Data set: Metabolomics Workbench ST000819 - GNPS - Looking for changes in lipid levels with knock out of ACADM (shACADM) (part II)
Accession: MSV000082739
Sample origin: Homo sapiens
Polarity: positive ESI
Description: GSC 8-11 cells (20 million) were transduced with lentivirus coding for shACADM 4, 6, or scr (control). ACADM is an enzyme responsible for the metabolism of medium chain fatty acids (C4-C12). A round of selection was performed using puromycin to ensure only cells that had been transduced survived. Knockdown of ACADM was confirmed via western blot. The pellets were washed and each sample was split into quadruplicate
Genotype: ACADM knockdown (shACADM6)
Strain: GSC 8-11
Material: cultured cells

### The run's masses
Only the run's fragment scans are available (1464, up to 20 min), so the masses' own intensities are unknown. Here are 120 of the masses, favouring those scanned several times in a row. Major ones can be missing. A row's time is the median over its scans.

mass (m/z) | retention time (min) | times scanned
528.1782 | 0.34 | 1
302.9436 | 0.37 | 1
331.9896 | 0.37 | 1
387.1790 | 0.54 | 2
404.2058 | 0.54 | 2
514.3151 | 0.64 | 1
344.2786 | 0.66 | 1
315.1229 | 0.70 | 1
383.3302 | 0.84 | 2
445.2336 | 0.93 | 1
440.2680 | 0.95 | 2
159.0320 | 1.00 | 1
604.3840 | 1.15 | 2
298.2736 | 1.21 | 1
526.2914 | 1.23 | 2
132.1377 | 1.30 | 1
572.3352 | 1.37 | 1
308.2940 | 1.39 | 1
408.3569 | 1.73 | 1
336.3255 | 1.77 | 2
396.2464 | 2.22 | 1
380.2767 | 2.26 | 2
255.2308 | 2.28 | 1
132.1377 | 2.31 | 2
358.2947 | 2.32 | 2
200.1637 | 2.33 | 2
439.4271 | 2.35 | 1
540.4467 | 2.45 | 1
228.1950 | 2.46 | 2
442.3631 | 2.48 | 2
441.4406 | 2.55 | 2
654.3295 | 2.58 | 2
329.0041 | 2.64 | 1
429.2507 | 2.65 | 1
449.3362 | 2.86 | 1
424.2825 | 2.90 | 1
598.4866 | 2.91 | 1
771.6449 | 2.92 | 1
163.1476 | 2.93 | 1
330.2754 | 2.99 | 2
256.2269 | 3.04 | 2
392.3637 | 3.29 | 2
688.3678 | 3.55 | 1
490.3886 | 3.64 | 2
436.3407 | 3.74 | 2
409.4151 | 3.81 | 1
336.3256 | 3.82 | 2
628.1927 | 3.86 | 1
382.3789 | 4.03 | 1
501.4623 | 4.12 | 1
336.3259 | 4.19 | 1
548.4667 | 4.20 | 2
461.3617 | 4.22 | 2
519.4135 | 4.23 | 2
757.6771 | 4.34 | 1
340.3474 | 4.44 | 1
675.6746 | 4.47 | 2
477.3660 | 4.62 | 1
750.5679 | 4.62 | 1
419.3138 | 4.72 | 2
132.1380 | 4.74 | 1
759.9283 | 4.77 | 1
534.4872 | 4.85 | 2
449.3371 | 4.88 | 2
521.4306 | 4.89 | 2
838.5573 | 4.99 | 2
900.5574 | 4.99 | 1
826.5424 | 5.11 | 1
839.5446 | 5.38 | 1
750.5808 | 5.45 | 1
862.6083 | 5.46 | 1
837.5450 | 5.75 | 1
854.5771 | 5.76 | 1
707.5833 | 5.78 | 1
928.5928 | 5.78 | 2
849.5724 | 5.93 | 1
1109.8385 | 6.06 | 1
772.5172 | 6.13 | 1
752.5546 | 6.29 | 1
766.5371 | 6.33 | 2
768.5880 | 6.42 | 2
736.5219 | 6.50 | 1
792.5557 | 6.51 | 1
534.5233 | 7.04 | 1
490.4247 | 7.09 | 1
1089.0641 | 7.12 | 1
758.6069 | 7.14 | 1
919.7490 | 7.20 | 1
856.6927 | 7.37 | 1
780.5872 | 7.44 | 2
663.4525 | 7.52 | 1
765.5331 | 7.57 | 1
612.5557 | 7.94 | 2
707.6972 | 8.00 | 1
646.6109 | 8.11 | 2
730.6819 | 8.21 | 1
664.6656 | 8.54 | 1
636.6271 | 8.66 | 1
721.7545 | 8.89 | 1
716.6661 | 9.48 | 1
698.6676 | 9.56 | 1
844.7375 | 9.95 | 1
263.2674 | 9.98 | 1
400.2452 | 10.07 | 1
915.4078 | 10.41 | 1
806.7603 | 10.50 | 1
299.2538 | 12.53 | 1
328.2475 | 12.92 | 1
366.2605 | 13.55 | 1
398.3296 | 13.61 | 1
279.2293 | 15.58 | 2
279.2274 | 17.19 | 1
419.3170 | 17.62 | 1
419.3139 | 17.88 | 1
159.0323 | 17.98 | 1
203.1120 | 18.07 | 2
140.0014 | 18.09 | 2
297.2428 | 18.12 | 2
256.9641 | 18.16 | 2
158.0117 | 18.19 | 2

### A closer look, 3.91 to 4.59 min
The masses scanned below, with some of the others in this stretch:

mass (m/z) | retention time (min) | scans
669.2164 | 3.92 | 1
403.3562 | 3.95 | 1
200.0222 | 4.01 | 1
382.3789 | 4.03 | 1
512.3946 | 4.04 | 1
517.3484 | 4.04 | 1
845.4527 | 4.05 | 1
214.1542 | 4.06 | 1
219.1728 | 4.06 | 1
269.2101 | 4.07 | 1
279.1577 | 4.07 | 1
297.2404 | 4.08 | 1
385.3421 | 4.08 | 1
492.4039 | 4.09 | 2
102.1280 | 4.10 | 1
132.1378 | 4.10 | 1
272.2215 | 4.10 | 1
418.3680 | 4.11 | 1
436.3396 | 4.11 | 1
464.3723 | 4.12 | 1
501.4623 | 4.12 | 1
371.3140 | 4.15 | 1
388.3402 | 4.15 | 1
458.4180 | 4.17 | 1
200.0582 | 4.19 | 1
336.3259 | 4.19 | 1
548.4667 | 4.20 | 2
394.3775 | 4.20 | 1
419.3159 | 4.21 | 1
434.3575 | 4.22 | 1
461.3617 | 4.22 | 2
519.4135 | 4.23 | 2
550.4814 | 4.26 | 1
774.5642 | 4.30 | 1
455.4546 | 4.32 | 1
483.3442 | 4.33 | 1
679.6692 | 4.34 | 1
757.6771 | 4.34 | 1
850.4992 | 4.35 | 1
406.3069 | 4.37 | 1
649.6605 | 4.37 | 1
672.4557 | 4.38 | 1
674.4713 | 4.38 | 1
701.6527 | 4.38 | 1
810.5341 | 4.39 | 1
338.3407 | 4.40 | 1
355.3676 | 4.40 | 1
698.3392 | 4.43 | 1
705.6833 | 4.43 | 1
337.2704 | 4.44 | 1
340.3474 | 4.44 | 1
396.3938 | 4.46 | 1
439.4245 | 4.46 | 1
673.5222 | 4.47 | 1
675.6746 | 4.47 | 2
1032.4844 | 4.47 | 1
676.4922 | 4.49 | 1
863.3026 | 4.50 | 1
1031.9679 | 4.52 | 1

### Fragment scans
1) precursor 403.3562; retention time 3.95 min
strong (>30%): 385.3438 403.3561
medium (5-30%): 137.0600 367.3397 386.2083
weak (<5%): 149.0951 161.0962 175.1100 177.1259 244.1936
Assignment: Likely formula C27H46O2 ([M+H]+, ion C27H47O2+). (p = 0.76). Likely class: Steroids and steroid derivatives.
Structure candidates, most likely first: 5Alpha-Cholestan-3Beta-Ol-6-One, CC(C)CCCC(C)C1CCC2C3CC(=O)C4CC(O)CCC4(C)C3CCC12C as [M+H]+ (0.05); Cholestane-3,5,6-triol, CC(C)CCCC(C)C1CCC2C3CC(O)C4(O)CC(O)CCC4(C)C3CCC12C as [M+H-H2O]+ (0.04); CC(C)CCCC(C)C1CCC2C3C(=O)CC4CCCCC4(C)C3(O)CCC12C as [M+H]+ (0.03); something else (0.88)
Annotated peaks: 403.3561 = C27H47O2+ precursor; 385.3438 = C27H45O+ loss of H2O; 177.1259 = C12H17O+; 161.0962 = C11H13O+; 149.0951 = C10H13O+; 137.0600 = C8H9O2+

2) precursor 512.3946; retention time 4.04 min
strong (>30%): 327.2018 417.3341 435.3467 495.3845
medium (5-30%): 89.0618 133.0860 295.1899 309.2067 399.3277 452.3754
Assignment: Precursor loses C2H4O2 to 452.3754. Tentative formulas, best first: C29H54NO6+ 0.58. Under C29H54NO6+: fragments: 452.3754 C27H50NO4+, 435.3467 C27H47O4+, 417.3341 C27H45O3+, 399.3277 C27H43O2+, 309.2067 C18H29O4+, 295.1899 C17H27O4+.

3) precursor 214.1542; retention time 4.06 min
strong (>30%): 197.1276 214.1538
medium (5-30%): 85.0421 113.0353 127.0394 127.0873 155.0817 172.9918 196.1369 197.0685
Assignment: Tentative composition C10H20N3O2+. The call may need more than this one scan. (p = 0.72).
Annotated peaks: 214.1538 = C10H20N3O2+ precursor; 197.1276 = C10H17N2O2+ loss of NH3; 155.0817 = C7H11N2O2+ loss of C3H9N; 127.0873 = C6H11N2O+ loss of C4H9NO; 113.0353 = C4H5N2O2+

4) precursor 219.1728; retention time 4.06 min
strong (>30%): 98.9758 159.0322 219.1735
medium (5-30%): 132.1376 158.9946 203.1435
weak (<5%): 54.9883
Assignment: Tentative composition C15H23O+. The call may need more than this one scan. Some main peaks are unassigned, so the spectrum may be mixed.

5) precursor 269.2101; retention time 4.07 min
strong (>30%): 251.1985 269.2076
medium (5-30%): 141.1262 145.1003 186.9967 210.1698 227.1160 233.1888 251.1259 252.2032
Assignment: Precursor loses 2 H2O to 233.1888. Tentative formulas, best first: C16H29O3+ 0.92. Under C16H29O3+: assigned product ions: 251.1985 C16H27O2+, 233.1888 C16H25O+, 145.1003 C11H13+, 141.1262 C9H17O+.

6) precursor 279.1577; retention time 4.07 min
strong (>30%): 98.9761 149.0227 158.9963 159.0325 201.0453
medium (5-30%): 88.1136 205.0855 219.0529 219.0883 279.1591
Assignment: Probably not a sample metabolite as such: calcium adduct ion, CaC10H27N2O4+. (p = 0.73)

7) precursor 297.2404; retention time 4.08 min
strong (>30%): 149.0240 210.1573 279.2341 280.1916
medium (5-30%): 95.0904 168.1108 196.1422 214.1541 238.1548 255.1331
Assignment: No confident match or formula.

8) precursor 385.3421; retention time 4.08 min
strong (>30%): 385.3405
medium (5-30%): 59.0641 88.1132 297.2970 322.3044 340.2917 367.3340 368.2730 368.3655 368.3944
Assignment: Unassigned.

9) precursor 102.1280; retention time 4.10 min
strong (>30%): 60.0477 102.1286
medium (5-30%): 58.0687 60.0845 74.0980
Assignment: Tentative composition C6H16N+.

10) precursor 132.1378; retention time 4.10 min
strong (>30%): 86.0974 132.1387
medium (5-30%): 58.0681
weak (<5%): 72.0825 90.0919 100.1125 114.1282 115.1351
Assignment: Likely formula C7H17NO ([M+H]+, ion C7H18NO+). (p = 0.78).
Structure candidates for C7H17NO [M+H]+, most likely first: N-methyl-N-propylpropan-1-amine oxide, CCC[N+](C)([O-])CCC (in silico) (0.13); something else (0.87)
Annotated peaks: 132.1387 = C7H18NO+ precursor; 114.1282 = C7H16N+ loss of H2O; 100.1125 = C6H14N+ loss of CH4O; 90.0919 = C4H12NO+ loss of C3H6; 86.0974 = C5H12N+ loss of C2H6O

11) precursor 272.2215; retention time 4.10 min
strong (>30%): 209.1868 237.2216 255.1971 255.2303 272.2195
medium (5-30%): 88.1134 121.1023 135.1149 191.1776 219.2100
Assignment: Tentative composition C15H30NO3+. This ion alone may not settle the call.

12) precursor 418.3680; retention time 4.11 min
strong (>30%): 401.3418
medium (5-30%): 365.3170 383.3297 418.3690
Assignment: Composition C27H48NO2+; not identified further. (p = 1.00).
Annotated peaks: 418.3690 = C27H48NO2+ precursor; 401.3418 = C27H45O2+ loss of NH3; 383.3297 = C27H43O+ loss of H2O + NH3

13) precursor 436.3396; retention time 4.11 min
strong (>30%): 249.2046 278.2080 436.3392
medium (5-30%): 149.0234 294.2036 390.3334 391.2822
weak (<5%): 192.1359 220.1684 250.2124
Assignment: Composition C26H46NO4+; not identified further. (p = 0.91). Likely class: Benzene and substituted derivatives. A better scan would help confirm this.
Annotated peaks: 436.3392 = C26H46NO4+ precursor; 391.2822 = C24H39O4+ loss of C2H7N; 390.3334 = C25H44NO2+ loss of CH2O2; 249.2046 = C13H29O4+; 220.1684 = C14H22NO+; 149.0234 = C8H5O3+

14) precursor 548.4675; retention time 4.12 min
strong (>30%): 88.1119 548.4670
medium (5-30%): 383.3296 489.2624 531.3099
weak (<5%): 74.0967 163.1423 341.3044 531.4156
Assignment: By mass alone: 88.1119 C5H14N+, 74.0967 C4H12N+.

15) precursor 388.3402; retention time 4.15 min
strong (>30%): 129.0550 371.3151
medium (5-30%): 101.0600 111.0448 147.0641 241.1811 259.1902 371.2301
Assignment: [M+NH4]+ of C22H42O4, probably Di(2-ethylhexyl) adipate, CCCCC(CC)COC(=O)CCCCC(=O)OCC(CC)CCCC. (p = 0.84).
Structure candidates for C22H42O4 [M+NH4]+, most likely first: Di(2-ethylhexyl) adipate, CCCCC(CC)COC(=O)CCCCC(=O)OCC(CC)CCCC (0.84); Dioctyl adipate, CCCCCCCCOC(=O)CCCCC(=O)OCCCCCCCC (0.07); something else (0.09)
Annotated peaks: 371.3151 = C22H43O4+ loss of NH3; 259.1902 = C14H27O4+ (piece *OC(=O)CCCCC(=O)OCC(CC)CCCC); 147.0641 = C6H11O4+; 129.0550 = C6H9O3+; 111.0448 = C6H7O2+; 101.0600 = C5H9O2+

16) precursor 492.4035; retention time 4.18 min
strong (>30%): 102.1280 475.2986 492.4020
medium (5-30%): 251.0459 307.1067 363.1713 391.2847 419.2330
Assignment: Tentative composition C30H54NO4+. The call may need more than this one scan. (p = 0.65).
Annotated peaks: 492.4020 = C30H54NO4+ precursor; 391.2847 = C24H39O4+

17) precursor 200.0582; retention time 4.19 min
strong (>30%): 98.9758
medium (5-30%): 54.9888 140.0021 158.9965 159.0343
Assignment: Probably not a sample metabolite as such: calcium adduct ion, CaC7H14NO3+. (p = 0.58)

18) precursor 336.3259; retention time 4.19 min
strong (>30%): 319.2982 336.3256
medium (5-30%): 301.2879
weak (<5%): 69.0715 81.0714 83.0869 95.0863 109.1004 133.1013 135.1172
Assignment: Composition C22H42NO+; not identified further. (p = 0.99).
Annotated peaks: 336.3256 = C22H42NO+ precursor; 319.2982 = C22H39O+ loss of NH3; 301.2879 = C22H37+ loss of H2O + NH3; 135.1172 = C10H15+; 133.1013 = C10H13+; 109.1004 = C8H13+; 95.0863 = C7H11+

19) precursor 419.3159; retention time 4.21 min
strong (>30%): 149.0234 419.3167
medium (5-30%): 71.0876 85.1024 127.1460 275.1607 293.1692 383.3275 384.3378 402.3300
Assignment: Likely formula C26H42O4 ([M+H]+, ion C26H43O4+).

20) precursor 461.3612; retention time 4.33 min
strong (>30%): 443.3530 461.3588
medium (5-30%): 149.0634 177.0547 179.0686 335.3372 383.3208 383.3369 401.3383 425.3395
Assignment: Likely formula C29H48O4 ([M+H]+, ion C29H49O4+). (p = 0.76).
Annotated peaks: 461.3588 = C29H49O4+ precursor; 443.3530 = C29H47O3+ loss of H2O; 425.3395 = C29H45O2+ loss of 2 H2O; 401.3383 = C27H45O2+ loss of C2H4O2; 177.0547 = C10H9O3+

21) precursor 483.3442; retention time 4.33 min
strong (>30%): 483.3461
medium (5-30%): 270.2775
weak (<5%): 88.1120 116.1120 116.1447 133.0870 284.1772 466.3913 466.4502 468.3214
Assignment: Composition C29H48NaO4+; not identified further. This ion alone may not settle the call.

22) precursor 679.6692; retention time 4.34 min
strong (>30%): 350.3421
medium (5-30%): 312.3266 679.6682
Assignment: Tentative composition C43H87N2O3+. (p = 0.72).
Annotated peaks: 679.6682 = C43H87N2O3+ precursor; 350.3421 = C23H44NO+; 312.3266 = C20H42NO+

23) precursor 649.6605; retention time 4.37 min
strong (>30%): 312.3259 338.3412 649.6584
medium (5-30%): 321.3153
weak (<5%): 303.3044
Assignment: Tentative composition C42H85N2O2+. (p = 0.62).
Annotated peaks: 649.6584 = C42H85N2O2+ precursor; 338.3412 = C22H44NO+; 321.3153 = C22H41O+; 312.3259 = C20H42NO+; 303.3044 = C22H39+

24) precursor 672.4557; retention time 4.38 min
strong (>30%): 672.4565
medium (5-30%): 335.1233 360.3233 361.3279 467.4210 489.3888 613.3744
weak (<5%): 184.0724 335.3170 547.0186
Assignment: Tentative composition C34H68NNaO8P+. (p = 0.52).
Annotated peaks: 672.4565 = C34H68NNaO8P+ precursor; 489.3888 = C29H54NaO4+

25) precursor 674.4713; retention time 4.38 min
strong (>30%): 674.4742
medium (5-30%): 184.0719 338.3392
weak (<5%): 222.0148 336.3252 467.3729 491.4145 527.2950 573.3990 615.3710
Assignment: [M+H]+ of PC 28:2, C36H68NO8P (rule-based lipid annotation).
Annotated peaks: 674.4742 = C36H69NO8P+ precursor; 467.3729 = C28H51O5+; 338.3392 = C22H44NO+; 336.3252 = C22H42NO+; 222.0148 = C6H9NO6P+; 184.0719 = C5H15NO4P+

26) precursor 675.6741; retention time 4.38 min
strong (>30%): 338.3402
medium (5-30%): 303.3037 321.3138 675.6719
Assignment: Composition C44H87N2O2+; not identified further. (p = 0.98).
Annotated peaks: 675.6719 = C44H87N2O2+ precursor; 338.3402 = C22H44NO+; 321.3138 = C22H41O+; 303.3037 = C22H39+

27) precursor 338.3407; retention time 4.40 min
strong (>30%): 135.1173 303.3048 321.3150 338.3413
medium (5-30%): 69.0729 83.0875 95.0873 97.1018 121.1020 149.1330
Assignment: A weak lead: FA 22:1 amide, C22H43NO, [M+H]+. (p = 0.51).
Annotated peaks: 338.3413 = C22H44NO+ precursor; 321.3150 = C22H41O+ loss of NH3; 303.3048 = C22H39+ loss of H2O + NH3; 149.1330 = C11H17+; 135.1173 = C10H15+; 121.1020 = C9H13+; 97.1018 = C7H13+

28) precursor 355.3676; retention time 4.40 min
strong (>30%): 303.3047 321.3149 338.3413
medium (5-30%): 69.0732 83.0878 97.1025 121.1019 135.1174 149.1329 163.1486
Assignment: Tentative composition C22H47N2O+.

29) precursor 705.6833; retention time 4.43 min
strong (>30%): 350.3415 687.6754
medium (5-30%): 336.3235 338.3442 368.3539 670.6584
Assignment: Precursor loses H2O to 687.6754. Tentative formulas, best first: C45H89N2O3+ 0.89. If right, neutral C45H88N2O3, [M+H]+. Under C45H89N2O3+: assigned ions: 687.6754 C45H87N2O2+, 368.3539 C23H46NO2+, 350.3415 C23H44NO+, 336.3235 C22H42NO+.

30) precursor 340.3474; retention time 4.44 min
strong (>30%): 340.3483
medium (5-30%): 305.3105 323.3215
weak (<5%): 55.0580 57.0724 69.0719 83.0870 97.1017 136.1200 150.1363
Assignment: Tentative composition C22H44NO+. The selected precursor is its M+2 isotope peak.

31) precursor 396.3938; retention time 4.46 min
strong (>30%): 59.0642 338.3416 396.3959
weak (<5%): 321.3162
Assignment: Tentative composition C24H50N3O+. This ion alone may not settle the call. Some main peaks are unassigned, so the spectrum may be mixed.

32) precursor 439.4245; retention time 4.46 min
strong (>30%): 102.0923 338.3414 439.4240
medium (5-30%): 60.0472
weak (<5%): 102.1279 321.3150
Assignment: Tentative formulas, best first: C27H55N2O2+ 0.66. If right, neutral C27H54N2O2, [M+H]+. Under C27H55N2O2+: assigned product ions: 338.3414 C22H44NO+, 321.3150 C22H41O+, 102.1279 C6H16N+, 102.0923 C5H12NO+.

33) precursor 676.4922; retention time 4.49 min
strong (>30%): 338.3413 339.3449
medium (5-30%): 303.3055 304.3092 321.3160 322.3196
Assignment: Likely formula C36H70NO8P ([M+H]+, ion C36H71NO8P+). (p = 0.90). Likely class: Glycerophospholipids.
Annotated peaks: 338.3413 = C22H44NO+; 321.3160 = C22H41O+; 303.3055 = C22H39+

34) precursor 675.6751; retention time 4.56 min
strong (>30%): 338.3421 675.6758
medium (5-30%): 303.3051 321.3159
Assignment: Composition C44H87N2O2+; not identified further. (p = 0.98).
Annotated peaks: 675.6758 = C44H87N2O2+ precursor; 338.3421 = C22H44NO+; 321.3159 = C22H41O+; 303.3051 = C22H39+

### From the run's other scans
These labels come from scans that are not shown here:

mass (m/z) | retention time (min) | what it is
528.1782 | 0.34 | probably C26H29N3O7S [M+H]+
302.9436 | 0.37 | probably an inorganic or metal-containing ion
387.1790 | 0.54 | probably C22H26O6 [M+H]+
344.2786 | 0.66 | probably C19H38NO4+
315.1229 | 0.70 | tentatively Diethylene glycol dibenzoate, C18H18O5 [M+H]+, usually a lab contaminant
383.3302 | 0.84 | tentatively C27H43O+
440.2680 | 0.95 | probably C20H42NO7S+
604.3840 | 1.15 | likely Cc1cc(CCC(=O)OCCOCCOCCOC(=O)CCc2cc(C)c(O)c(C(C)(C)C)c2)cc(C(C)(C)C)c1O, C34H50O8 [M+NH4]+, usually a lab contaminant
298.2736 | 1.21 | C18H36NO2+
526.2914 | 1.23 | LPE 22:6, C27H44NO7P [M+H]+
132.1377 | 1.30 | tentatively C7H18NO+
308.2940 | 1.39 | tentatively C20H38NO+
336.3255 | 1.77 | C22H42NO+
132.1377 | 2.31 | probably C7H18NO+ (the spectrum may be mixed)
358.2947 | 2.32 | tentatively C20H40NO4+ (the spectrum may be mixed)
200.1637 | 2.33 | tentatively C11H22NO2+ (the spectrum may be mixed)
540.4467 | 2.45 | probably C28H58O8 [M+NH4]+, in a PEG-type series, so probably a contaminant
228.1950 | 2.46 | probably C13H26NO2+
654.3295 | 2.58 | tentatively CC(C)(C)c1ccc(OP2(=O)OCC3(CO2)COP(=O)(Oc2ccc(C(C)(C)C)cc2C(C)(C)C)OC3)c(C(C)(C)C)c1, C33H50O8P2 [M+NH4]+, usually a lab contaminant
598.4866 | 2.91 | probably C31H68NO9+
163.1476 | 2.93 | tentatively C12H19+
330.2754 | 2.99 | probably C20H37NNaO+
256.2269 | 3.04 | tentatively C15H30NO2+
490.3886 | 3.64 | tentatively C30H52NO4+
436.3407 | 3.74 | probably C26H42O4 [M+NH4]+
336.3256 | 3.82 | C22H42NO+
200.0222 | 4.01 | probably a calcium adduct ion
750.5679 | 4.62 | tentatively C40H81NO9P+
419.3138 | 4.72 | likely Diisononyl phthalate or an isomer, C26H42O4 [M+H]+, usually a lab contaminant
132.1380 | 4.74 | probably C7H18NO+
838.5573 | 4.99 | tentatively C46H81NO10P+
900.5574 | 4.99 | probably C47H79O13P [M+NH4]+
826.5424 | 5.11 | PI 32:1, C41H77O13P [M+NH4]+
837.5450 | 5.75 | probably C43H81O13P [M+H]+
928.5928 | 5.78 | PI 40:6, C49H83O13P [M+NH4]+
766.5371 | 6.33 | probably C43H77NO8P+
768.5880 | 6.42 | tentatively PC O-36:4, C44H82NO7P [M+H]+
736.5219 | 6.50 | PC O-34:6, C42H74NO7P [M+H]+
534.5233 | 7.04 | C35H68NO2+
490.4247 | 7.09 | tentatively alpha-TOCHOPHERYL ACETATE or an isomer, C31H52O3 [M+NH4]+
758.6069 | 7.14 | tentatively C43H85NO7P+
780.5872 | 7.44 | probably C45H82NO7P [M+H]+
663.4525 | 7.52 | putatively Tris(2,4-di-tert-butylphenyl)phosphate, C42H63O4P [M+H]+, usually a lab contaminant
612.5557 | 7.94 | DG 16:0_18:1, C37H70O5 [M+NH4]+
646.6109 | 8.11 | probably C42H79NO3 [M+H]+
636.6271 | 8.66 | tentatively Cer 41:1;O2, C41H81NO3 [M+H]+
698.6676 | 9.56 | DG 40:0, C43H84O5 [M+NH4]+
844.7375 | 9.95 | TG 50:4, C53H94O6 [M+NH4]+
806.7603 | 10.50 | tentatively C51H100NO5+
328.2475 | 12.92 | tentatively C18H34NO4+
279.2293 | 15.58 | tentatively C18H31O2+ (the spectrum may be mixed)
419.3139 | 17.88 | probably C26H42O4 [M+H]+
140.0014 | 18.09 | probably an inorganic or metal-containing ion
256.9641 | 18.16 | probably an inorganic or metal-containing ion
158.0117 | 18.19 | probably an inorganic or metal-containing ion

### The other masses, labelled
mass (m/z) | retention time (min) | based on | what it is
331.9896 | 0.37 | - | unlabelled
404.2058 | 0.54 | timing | probably [M+NH4]+ of the molecule that gives 387.1790 (C22H26O6)
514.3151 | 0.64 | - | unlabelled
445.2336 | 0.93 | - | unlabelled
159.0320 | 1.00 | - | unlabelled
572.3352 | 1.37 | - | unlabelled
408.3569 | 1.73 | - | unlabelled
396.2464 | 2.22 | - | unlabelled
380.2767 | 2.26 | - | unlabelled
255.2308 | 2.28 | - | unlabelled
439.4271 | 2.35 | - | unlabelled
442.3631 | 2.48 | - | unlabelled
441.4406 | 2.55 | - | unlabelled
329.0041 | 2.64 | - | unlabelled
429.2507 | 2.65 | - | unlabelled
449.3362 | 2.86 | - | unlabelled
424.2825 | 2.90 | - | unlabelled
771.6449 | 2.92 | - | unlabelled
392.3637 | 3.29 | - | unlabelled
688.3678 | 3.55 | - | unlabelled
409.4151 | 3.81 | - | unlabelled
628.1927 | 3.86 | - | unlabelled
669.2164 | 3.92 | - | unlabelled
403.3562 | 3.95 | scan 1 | probably C27H46O2 [M+H]+
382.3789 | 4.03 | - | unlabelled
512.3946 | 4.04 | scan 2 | unlabelled
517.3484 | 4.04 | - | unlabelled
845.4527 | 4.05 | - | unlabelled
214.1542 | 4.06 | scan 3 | tentatively C10H20N3O2+
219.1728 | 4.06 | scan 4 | tentatively C15H23O+ (the spectrum may be mixed)
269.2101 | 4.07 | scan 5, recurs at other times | unlabelled (perhaps background, or a peak's tail)
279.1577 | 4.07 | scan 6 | probably a calcium adduct ion
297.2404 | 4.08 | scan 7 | unlabelled
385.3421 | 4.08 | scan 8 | unlabelled
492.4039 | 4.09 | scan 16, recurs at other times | tentatively C30H54NO4+ (perhaps background, or a peak's tail)
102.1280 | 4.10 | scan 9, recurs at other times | tentatively C6H16N+ (perhaps background, or a peak's tail)
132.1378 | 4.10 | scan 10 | probably C7H17NO [M+H]+
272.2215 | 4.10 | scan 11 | tentatively C15H30NO3+
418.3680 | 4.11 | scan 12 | C27H48NO2+
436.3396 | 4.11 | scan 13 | probably C26H46NO4+
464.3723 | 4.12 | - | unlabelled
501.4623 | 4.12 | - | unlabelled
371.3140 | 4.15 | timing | probably [M+H]+ of the molecule that gives 388.3402 (likely Di(2-ethylhexyl) adipate), usually a lab contaminant
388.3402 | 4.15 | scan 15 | likely Di(2-ethylhexyl) adipate, C22H42O4 [M+NH4]+, usually a lab contaminant
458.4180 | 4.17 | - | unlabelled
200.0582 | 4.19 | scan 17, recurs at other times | probably a calcium adduct ion (perhaps background, or a peak's tail)
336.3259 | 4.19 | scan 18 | C22H42NO+
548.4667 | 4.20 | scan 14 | unlabelled
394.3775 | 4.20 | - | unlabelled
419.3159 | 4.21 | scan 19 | probably C26H42O4 [M+H]+
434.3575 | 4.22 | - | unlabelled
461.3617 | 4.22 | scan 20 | probably C29H48O4 [M+H]+
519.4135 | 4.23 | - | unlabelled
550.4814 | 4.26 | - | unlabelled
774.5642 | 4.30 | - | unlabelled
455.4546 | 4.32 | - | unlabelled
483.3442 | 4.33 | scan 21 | probably C29H48NaO4+
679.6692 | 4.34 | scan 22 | tentatively C43H87N2O3+
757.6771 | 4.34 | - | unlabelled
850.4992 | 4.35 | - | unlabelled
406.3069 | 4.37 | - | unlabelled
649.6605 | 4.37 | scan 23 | tentatively C42H85N2O2+
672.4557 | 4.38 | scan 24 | tentatively C34H68NNaO8P+
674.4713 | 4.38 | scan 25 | PC 28:2, C36H68NO8P [M+H]+
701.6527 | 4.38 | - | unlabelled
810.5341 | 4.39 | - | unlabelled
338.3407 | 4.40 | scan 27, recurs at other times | tentatively FA 22:1 amide, C22H43NO [M+H]+, usually a lab contaminant (perhaps background, or a peak's tail)
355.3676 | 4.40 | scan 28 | tentatively C22H47N2O+
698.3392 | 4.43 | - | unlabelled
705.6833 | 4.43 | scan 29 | unlabelled
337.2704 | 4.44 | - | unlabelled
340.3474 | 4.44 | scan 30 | perhaps an isotope peak of C22H44NO+
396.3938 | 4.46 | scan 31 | tentatively C24H50N3O+ (the spectrum may be mixed)
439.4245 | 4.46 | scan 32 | unlabelled
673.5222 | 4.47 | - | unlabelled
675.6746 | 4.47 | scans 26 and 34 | C44H87N2O2+
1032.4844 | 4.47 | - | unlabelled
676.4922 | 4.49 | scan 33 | probably C36H70NO8P [M+H]+
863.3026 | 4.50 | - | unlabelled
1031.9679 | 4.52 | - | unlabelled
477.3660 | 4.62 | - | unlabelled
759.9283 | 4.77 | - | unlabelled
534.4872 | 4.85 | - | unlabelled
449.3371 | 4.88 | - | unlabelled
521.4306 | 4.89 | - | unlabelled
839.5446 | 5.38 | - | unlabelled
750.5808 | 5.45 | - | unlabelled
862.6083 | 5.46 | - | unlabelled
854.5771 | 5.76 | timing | probably [M+NH4]+ of the molecule that gives 837.5450 (C43H81O13P)
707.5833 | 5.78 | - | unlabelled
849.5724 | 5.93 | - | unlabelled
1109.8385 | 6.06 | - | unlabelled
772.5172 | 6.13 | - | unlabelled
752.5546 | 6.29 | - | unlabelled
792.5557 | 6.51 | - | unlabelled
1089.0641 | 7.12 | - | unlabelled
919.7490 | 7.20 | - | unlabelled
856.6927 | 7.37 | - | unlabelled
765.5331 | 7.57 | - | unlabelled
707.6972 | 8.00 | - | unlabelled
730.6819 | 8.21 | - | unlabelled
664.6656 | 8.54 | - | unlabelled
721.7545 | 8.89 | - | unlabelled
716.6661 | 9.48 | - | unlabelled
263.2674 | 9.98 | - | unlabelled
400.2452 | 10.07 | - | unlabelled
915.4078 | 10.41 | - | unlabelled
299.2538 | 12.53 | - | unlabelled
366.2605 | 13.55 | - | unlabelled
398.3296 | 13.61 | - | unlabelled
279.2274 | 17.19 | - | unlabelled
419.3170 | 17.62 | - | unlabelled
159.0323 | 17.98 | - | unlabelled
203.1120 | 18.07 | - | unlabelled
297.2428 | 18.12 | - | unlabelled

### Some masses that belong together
- At 0.54 min, 2 masses probably come from one molecule, C22H26O6: 387.1790 [M+H]+ and 404.2058 [M+NH4]+.
- At 4.15 min, 2 masses probably come from one molecule, likely Di(2-ethylhexyl) adipate (C22H42O4), usually a lab contaminant: 388.3402 [M+NH4]+ and 371.3140 [M+H]+.
- At 5.75 min, 2 masses probably come from one molecule, C43H81O13P: 837.5450 [M+H]+ and 854.5771 [M+NH4]+.